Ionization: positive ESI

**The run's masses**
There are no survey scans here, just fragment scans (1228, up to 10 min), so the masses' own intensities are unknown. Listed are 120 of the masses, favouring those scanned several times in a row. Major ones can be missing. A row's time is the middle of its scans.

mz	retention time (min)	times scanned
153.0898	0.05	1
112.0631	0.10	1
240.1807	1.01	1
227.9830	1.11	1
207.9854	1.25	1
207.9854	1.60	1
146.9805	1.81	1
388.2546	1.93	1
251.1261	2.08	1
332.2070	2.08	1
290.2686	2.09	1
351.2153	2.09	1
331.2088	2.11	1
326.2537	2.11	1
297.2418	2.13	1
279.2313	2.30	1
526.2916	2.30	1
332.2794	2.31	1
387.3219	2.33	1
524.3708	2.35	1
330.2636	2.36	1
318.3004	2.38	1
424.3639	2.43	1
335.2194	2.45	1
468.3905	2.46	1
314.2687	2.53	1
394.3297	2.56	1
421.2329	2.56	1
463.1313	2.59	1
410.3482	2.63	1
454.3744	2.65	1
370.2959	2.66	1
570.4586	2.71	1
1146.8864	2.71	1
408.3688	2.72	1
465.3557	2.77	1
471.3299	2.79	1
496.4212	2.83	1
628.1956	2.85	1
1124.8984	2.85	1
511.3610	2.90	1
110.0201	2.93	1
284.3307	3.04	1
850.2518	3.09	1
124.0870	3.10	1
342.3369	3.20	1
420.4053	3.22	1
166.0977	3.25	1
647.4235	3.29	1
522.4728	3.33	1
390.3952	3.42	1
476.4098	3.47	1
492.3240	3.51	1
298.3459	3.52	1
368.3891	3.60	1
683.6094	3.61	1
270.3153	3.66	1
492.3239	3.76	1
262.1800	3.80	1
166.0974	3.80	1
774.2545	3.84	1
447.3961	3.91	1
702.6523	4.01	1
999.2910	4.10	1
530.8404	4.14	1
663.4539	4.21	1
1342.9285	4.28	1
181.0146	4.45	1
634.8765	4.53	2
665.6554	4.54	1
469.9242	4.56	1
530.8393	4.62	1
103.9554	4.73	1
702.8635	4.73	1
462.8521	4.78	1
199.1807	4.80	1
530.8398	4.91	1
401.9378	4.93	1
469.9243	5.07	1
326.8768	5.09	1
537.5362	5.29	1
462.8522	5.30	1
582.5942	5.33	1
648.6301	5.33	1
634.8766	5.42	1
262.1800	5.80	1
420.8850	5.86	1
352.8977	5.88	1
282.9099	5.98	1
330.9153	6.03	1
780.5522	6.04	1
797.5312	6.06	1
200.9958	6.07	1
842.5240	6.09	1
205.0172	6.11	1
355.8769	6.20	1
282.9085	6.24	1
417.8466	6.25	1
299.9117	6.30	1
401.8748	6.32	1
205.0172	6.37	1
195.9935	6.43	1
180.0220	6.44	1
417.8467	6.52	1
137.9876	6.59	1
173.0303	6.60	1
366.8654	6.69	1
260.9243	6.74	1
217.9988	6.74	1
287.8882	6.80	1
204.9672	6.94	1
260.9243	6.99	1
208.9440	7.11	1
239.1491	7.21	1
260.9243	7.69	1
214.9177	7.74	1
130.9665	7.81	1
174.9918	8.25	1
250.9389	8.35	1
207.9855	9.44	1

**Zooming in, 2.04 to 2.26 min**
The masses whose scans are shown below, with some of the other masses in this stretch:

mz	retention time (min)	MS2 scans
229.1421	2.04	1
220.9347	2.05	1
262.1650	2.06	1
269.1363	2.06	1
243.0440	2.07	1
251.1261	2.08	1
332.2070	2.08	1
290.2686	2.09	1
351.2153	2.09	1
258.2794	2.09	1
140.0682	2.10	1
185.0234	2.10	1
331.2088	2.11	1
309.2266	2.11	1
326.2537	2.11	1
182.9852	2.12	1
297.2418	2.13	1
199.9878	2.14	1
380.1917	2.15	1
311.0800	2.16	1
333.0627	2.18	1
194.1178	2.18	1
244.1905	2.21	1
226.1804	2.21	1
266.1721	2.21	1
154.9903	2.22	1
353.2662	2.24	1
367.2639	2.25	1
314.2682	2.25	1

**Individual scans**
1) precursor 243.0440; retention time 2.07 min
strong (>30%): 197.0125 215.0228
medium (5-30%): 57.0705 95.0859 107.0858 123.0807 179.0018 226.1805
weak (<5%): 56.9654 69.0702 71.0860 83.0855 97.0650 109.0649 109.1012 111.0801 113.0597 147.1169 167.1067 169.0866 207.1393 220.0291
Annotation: Unassigned.

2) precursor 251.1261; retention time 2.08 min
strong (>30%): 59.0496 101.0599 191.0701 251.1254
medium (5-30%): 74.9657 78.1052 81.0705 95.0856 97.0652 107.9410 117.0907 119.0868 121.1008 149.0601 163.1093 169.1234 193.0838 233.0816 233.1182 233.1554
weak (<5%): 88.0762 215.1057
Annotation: Ion formula probably C12H20NaO4+. This scan alone may not settle the call.
Annotated peaks:
m/z 59.0496 C3H7O+
m/z 81.0705 C6H9+
m/z 95.0856 C7H11+
m/z 97.0652 C6H9O+
m/z 101.0599 C5H9O2+
m/z 117.0907 C6H13O2+
m/z 119.0868 C9H11+
m/z 121.1008 C9H13+
m/z 149.0601 C9H9O2+
m/z 163.1093 C9H16NaO+ loss of C3H4O3
m/z 169.1234 C10H17O2+ loss of C2H3NaO2
m/z 193.0838 C9H14NaO3+ loss of C3H6O
m/z 251.1254 precursor

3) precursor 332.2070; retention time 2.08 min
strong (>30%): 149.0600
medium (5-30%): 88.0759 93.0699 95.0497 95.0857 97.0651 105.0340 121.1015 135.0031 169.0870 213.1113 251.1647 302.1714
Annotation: Tentative formulas, best first: C16H30NO6+ 0.80. If C16H30NO6+: fragment formulas: 251.1647 C15H23O3+, 213.1113 C11H17O4+, 169.0870 C9H13O3+, 149.0600 C9H9O2+, 121.1015 C9H13+, 105.0340 C7H5O+, 97.0651 C6H9O+, 95.0857 C7H11+, 95.0497 C6H7O+, 93.0699 C7H9+, 88.0759 C4H10NO+.

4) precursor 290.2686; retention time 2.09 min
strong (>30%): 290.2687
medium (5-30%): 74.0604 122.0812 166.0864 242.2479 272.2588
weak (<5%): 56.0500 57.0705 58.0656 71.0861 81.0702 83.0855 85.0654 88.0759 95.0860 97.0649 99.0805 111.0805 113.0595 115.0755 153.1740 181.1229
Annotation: C16H36NO3+; most likely C16H35NO3 as [M+H]+. No structure assigned.
Ranked candidates for C16H35NO3 [M+H]+:
N,N-bis(2-hydroxyethyl)dodecan-1-amine oxide, CCCCCCCCCCCC[N+]([O-])(CCO)CCO, p=0.29
something else, p=0.71
Annotated peaks:
m/z 56.0500 C3H6N+
m/z 57.0705 C4H9+
m/z 58.0656 C3H8N+
m/z 71.0861 C5H11+
m/z 74.0604 C3H8NO+
m/z 81.0702 C6H9+
m/z 83.0855 C6H11+
m/z 85.0654 C5H9O+
m/z 88.0759 C4H10NO+
m/z 95.0860 C7H11+
m/z 97.0649 C6H9O+
m/z 99.0805 C6H11O+
m/z 111.0805 C7H11O+
m/z 113.0595 C6H9O2+
m/z 115.0755 C6H11O2+
m/z 122.0812 C4H12NO3+
m/z 242.2479 C15H32NO+ loss of CH4O2
m/z 272.2588 C16H34NO2+ loss of H2O
m/z 290.2687 precursor

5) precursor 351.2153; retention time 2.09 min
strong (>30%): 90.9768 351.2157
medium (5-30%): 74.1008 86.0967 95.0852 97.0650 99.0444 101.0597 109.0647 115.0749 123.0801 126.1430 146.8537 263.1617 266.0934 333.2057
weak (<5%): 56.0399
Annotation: Losses from the precursor: H2O to 333.2057.

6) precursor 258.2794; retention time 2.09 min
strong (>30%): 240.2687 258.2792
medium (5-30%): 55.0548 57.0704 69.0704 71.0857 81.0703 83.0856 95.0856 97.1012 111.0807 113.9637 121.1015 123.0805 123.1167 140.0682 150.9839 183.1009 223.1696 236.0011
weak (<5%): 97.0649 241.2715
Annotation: C16H36NO+; most likely C16H35NO as [M+H]+. No structure assigned.
Ranked candidates for C16H35NO [M+H]+:
1-aminohexadecan-2-ol, CCCCCCCCCCCCCCC(O)CN, p=0.22
CCCCCCCCCCCCC(O)CCCN (in silico), p=0.03
something else, p=0.75
Annotated peaks:
m/z 55.0548 C4H7+
m/z 57.0704 C4H9+
m/z 69.0704 C5H9+
m/z 71.0857 C5H11+
m/z 81.0703 C6H9+
m/z 83.0856 C6H11+
m/z 95.0856 C7H11+
m/z 97.1012 C7H13+
m/z 123.1167 C9H15+
m/z 240.2687 C16H34N+ loss of H2O
m/z 258.2792 precursor

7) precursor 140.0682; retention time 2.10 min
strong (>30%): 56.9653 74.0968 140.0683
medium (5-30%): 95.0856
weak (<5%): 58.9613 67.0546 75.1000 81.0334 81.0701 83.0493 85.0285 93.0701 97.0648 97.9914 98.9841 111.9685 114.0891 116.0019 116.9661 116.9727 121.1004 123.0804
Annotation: No annotation.

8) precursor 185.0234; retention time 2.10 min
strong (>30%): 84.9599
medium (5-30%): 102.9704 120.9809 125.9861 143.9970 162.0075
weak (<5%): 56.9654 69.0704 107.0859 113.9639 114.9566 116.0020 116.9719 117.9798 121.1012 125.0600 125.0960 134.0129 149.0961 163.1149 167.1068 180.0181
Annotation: Reads as calcium adduct ion (CaC5H9N2O3+).

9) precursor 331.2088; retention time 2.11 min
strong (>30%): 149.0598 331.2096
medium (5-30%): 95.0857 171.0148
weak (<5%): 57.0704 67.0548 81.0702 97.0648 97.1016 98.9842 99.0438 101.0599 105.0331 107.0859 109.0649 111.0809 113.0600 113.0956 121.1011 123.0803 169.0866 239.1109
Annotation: Ion formula probably C15H32NaO6+. Another ion of the same compound would help confirm this.

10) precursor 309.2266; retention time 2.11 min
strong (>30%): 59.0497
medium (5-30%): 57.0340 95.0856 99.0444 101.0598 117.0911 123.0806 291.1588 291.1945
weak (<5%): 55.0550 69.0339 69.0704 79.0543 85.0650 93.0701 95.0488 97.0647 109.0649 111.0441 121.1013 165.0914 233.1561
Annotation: C15H33O6+; most likely C15H32O6 as [M+H]+. No structure assigned. Likely class: Organooxygen compounds.
Ranked candidates for C15H32O6 [M+H]+:
PPG (5), CC(O)COC(C)COC(C)COC(C)COC(C)CO, p=0.28
CC(O)COCC(C)OC(C)COCC(C)OC(C)CO, p=0.08
CC(O)COC(C)COCC(C)OCC(C)OCC(C)O, p=0.04
OCCCOCCCOCCCOCCCOCCCO, p=0.03
something else, p=0.57
Annotated peaks:
m/z 57.0340 C3H5O+
m/z 59.0497 C3H7O+
m/z 95.0856 C7H11+
m/z 99.0444 C5H7O2+
m/z 101.0598 C5H9O2+
m/z 109.0649 C7H9O+
m/z 117.0911 C6H13O2+
m/z 123.0806 C8H11O+

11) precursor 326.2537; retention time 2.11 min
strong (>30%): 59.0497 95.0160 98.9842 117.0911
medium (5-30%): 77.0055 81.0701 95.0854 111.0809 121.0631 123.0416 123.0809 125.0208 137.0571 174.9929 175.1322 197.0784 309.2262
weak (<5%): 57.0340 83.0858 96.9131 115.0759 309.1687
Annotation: Appears at about the same time as scan 10, and together they fit one molecule, C15H32O6, as [M+H]+ there and [M+NH4]+ here. [M+NH4]+ of C15H32O6; best candidate, uncertain: PPG (5), CC(O)COC(C)COC(C)COC(C)COC(C)CO. Some main peaks are unassigned, so the spectrum may be mixed.

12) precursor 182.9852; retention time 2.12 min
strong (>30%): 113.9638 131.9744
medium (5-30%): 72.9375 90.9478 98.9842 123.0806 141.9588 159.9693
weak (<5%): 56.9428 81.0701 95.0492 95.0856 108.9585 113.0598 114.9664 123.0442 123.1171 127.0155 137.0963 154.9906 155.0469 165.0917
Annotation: Reads as inorganic or metal-containing ion.

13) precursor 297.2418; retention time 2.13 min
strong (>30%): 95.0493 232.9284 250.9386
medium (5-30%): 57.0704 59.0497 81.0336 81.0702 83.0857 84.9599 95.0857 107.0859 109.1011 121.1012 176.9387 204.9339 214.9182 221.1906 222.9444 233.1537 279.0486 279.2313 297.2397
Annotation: Ion formula probably C18H33O3+. Some main peaks are unassigned, so the spectrum may be mixed.

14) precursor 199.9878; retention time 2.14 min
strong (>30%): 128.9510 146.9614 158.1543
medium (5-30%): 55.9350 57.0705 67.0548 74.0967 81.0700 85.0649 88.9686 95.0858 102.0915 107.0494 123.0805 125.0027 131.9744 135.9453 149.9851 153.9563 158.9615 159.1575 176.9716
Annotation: Reads as inorganic or metal-containing ion.

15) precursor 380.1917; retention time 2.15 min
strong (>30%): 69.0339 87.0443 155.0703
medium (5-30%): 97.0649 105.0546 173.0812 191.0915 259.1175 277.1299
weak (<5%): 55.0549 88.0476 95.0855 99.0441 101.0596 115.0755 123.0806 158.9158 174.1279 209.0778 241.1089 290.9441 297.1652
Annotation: Likely CC(O)CC(=O)OC(C)CC(=O)OC(C)CC(=O)OC(C)CC(=O)O (C16H26O9, [M+NH4]+).
Ranked candidates for C16H26O9 [M+NH4]+:
CC(O)CC(=O)OC(C)CC(=O)OC(C)CC(=O)OC(C)CC(=O)O, p=0.78
something else, p=0.22
Annotated peaks:
m/z 69.0339 C4H5O+
m/z 87.0443 C4H7O2+
m/z 97.0649 C6H9O+
m/z 105.0546 C4H9O3+
m/z 155.0703 C8H11O3+
m/z 173.0812 C8H13O4+
m/z 191.0915 C8H15O5+
m/z 259.1175 C12H19O6+
m/z 277.1299 C12H21O7+

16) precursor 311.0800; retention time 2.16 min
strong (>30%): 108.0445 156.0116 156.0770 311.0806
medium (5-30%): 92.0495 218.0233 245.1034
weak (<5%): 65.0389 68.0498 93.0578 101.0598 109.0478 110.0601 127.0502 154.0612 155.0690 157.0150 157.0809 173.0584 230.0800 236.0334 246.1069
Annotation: [M+H]+ of Sulfadimethoxine (C12H14N4O4S); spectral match. COc1cc(NS(=O)(=O)c2ccc(N)cc2)nc(OC)n1 Ambiguous: Sulfadoxine (COc1ncnc(NS(=O)(=O)c2ccc(N)cc2)c1OC) fits too.
Annotated peaks:
m/z 65.0389 C5H5+
m/z 92.0495 C6H6N+
m/z 108.0445 C6H6NO+
m/z 110.0601 C6H8NO+
m/z 127.0502 C5H7N2O2+
m/z 154.0612 C6H8N3O2+
m/z 156.0116 C6H6NO2S+
m/z 156.0770 C6H10N3O2+
m/z 218.0233 C6H8N3O4S+ loss of C6H7N
m/z 245.1034 C12H13N4O2+ loss of H2O2S
m/z 311.0806 precursor

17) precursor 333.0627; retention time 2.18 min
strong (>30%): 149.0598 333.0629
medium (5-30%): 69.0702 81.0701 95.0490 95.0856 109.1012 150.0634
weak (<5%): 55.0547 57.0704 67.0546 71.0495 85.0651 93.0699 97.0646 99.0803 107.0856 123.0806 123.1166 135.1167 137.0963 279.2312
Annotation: Appears at about the same time as scan 16, and the two masses fit one molecule, C12H14N4O4S, as [M+H]+ there and [M+Na]+ here. Likely Sulfadimethoxine, COc1cc(NS(=O)(=O)c2ccc(N)cc2)nc(OC)n1 (C12H14N4O4S, [M+Na]+). Likely class: Benzene and substituted derivatives. Another ion of the same compound would help confirm this.
Annotated peaks:
m/z 55.0547 C4H7+
m/z 57.0704 C4H9+
m/z 67.0546 C5H7+
m/z 69.0702 C5H9+
m/z 71.0495 C4H7O+
m/z 81.0701 C6H9+
m/z 85.0651 C5H9O+
m/z 93.0699 C7H9+
m/z 95.0490 C6H7O+
m/z 95.0856 C7H11+
m/z 97.0646 C6H9O+
m/z 99.0803 C6H11O+
m/z 107.0856 C8H11+
m/z 109.1012 C8H13+
m/z 123.0806 C8H11O+
m/z 137.0963 C9H13O+
m/z 149.0598 C9H9O2+
m/z 333.0629 precursor

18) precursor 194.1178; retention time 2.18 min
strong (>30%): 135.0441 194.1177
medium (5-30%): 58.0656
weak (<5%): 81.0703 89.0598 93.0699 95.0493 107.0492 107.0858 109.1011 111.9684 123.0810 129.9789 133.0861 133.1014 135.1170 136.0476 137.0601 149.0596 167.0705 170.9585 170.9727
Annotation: [M]+ of C11H16NO2; best candidate, uncertain: (4-carboxyphenyl)methyl-trimethylazanium, C[N+](C)(C)Cc1ccc(C(=O)O)cc1.
Ranked candidates for C11H16NO2 [M]+:
(4-carboxyphenyl)methyl-trimethylazanium, C[N+](C)(C)Cc1ccc(C(=O)O)cc1, p=0.57
(3-carboxyphenyl)methyl-trimethylazanium, C[N+](C)(C)Cc1cccc(C(=O)O)c1, p=0.06
something else, p=0.37
Annotated peaks:
m/z 58.0656 C3H8N+
m/z 107.0492 C7H7O+ loss of C4H9NO
m/z 135.0441 C8H7O2+ loss of C3H9N
m/z 135.1170 C10H15+ loss of CHNO2
m/z 194.1177 precursor

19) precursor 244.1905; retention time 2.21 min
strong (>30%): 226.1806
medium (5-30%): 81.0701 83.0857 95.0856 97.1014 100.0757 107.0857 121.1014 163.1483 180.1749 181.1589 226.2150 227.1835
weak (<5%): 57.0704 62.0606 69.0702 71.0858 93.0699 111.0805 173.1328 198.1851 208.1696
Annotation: C13H26NO3+; most likely C13H25NO3 as [M+H]+. No structure assigned.
Ranked candidates for C13H25NO3 [M+H]+:
13-amino-13-oxotridecanoic acid, NC(=O)CCCCCCCCCCCC(=O)O (in silico), p=0.21
something else, p=0.79
Annotated peaks:
m/z 57.0704 C4H9+
m/z 69.0702 C5H9+
m/z 81.0701 C6H9+
m/z 83.0857 C6H11+
m/z 95.0856 C7H11+
m/z 97.1014 C7H13+
m/z 100.0757 C5H10NO+
m/z 107.0857 C8H11+
m/z 121.1014 C9H13+
m/z 163.1483 C12H19+
m/z 173.1328 C13H17+
m/z 180.1749 C12H22N+ loss of CH2O2 + H2O
m/z 181.1589 C12H21O+ loss of CH5NO2
m/z 198.1851 C12H24NO+ loss of CH2O2
m/z 208.1696 C13H22NO+ loss of 2 H2O
m/z 226.1806 C13H24NO2+ loss of H2O

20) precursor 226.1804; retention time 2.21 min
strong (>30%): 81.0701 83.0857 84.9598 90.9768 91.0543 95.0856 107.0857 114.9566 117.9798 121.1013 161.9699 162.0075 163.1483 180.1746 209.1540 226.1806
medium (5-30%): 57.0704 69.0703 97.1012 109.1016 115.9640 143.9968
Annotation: Appears at about the same time as scan 19, and together they fit one molecule, C13H25NO3, as [M+H]+ there and [M+H-H2O]+ here. That would make the ion C13H24NO2+.
Ranked candidates:
13-amino-13-oxotridecanoic acid, NC(=O)CCCCCCCCCCCC(=O)O as [M+H-H2O]+ (in silico), p=0.08
azacyclotetradecane-2,14-dione, O=C1CCCCCCCCCCCC(=O)N1 as [M+H]+, p=0.03
12-(methylamino)-12-oxododecanoic acid, CNC(=O)CCCCCCCCCCC(=O)O as [M+H-H2O]+, p=0.03
something else, p=0.86
Annotated peaks:
m/z 57.0704 C4H9+
m/z 69.0703 C5H9+
m/z 81.0701 C6H9+
m/z 83.0857 C6H11+
m/z 91.0543 C7H7+
m/z 95.0856 C7H11+
m/z 97.1012 C7H13+
m/z 107.0857 C8H11+
m/z 109.1016 C8H13+
m/z 121.1013 C9H13+
m/z 163.1483 C12H19+ loss of CH5NO2
m/z 180.1746 C12H22N+ loss of CH2O2
m/z 209.1540 C13H21O2+ loss of NH3
m/z 226.1806 precursor

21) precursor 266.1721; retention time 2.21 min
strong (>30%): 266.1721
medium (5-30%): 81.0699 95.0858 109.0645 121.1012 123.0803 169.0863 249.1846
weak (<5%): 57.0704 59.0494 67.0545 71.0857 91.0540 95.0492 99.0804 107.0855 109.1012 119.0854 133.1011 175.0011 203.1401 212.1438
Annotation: Comes out with scan 19, and the two masses fit one molecule, C13H25NO3, as [M+H]+ there and [M+Na]+ here. The ion is then C13H25NNaO3+.
Annotated peaks:
m/z 57.0704 C4H9+
m/z 59.0494 C3H7O+
m/z 67.0545 C5H7+
m/z 71.0857 C5H11+
m/z 81.0699 C6H9+
m/z 91.0540 C7H7+
m/z 95.0492 C6H7O+
m/z 95.0858 C7H11+
m/z 99.0804 C6H11O+
m/z 107.0855 C8H11+
m/z 109.0645 C7H9O+
m/z 109.1012 C8H13+
m/z 119.0854 C9H11+
m/z 121.1012 C9H13+
m/z 123.0803 C8H11O+
m/z 133.1011 C10H13+
m/z 169.0863 C9H13O3+
m/z 203.1401 C12H20NaO+ loss of CH5NO2
m/z 266.1721 precursor

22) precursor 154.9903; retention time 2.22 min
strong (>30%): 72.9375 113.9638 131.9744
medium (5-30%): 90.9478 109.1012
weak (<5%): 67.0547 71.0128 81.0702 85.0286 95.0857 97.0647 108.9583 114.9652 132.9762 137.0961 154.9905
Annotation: Reads as inorganic or metal-containing ion.

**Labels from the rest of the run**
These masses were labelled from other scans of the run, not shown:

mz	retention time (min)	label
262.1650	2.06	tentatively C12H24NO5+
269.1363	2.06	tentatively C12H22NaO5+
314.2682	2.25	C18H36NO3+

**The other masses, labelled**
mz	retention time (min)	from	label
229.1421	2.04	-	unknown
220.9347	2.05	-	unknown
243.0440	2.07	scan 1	unknown
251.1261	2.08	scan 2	tentatively C12H20NaO4+
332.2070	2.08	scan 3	unknown
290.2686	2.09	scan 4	probably C16H35NO3 [M+H]+
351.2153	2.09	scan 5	unknown
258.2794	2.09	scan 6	probably C16H35NO [M+H]+
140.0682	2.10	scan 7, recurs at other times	unknown (perhaps background, or a peak's tail)
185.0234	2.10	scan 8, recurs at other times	probably a calcium adduct ion (perhaps background, or a peak's tail)
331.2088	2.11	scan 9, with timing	probably [M+Na]+ of the molecule that gives 326.2537 (tentatively PPG (5)), usually a lab contaminant
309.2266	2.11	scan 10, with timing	probably [M+H]+ of the molecule that gives 326.2537 (tentatively PPG (5)), usually a lab contaminant
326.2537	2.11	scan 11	tentatively PPG (5), C15H32O6 [M+NH4]+ (the spectrum may be mixed), usually a lab contaminant
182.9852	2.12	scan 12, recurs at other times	probably an inorganic or metal-containing ion (perhaps background, or a peak's tail)
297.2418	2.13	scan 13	tentatively C18H33O3+ (the spectrum may be mixed)
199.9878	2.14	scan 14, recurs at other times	probably an inorganic or metal-containing ion (perhaps background, or a peak's tail)
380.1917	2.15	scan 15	likely CC(O)CC(=O)OC(C)CC(=O)OC(C)CC(=O)OC(C)CC(=O)O, C16H26O9 [M+NH4]+
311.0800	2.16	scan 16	putatively Sulfadimethoxine or an isomer, C12H14N4O4S [M+H]+, often an added standard
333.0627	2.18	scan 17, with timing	probably [M+Na]+ of the molecule that gives 311.0800 (putatively Sulfadimethoxine or an isomer), often an added standard
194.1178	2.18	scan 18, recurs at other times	tentatively (4-carboxyphenyl)methyl-trimethylazanium, C11H16NO2 [M]+, usually a lab contaminant (perhaps background, or a peak's tail)
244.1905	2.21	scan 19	probably C13H25NO3 [M+H]+
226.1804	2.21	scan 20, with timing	probably [M+H-H2O]+ of the molecule that gives 244.1905 (C13H25NO3)
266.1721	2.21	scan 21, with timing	probably [M+Na]+ of the molecule that gives 244.1905 (C13H25NO3)
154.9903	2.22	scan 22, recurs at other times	probably an inorganic or metal-containing ion (perhaps background, or a peak's tail)
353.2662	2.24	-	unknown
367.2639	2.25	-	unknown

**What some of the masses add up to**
- At 2.11 min, 3 masses probably come from one molecule, tentatively PPG (5) (C15H32O6), usually a lab contaminant: 326.2537 [M+NH4]+, 309.2266 [M+H]+ and 331.2088 [M+Na]+.
- At 2.16 min, 2 masses probably come from one molecule, putatively Sulfadimethoxine or an isomer (C12H14N4O4S), often an added standard: 311.0800 [M+H]+ and 333.0627 [M+Na]+.
- At 2.21 min, 3 masses probably come from one molecule, C13H25NO3: 244.1905 [M+H]+, 266.1721 [M+Na]+ and 226.1804 [M+H-H2O]+.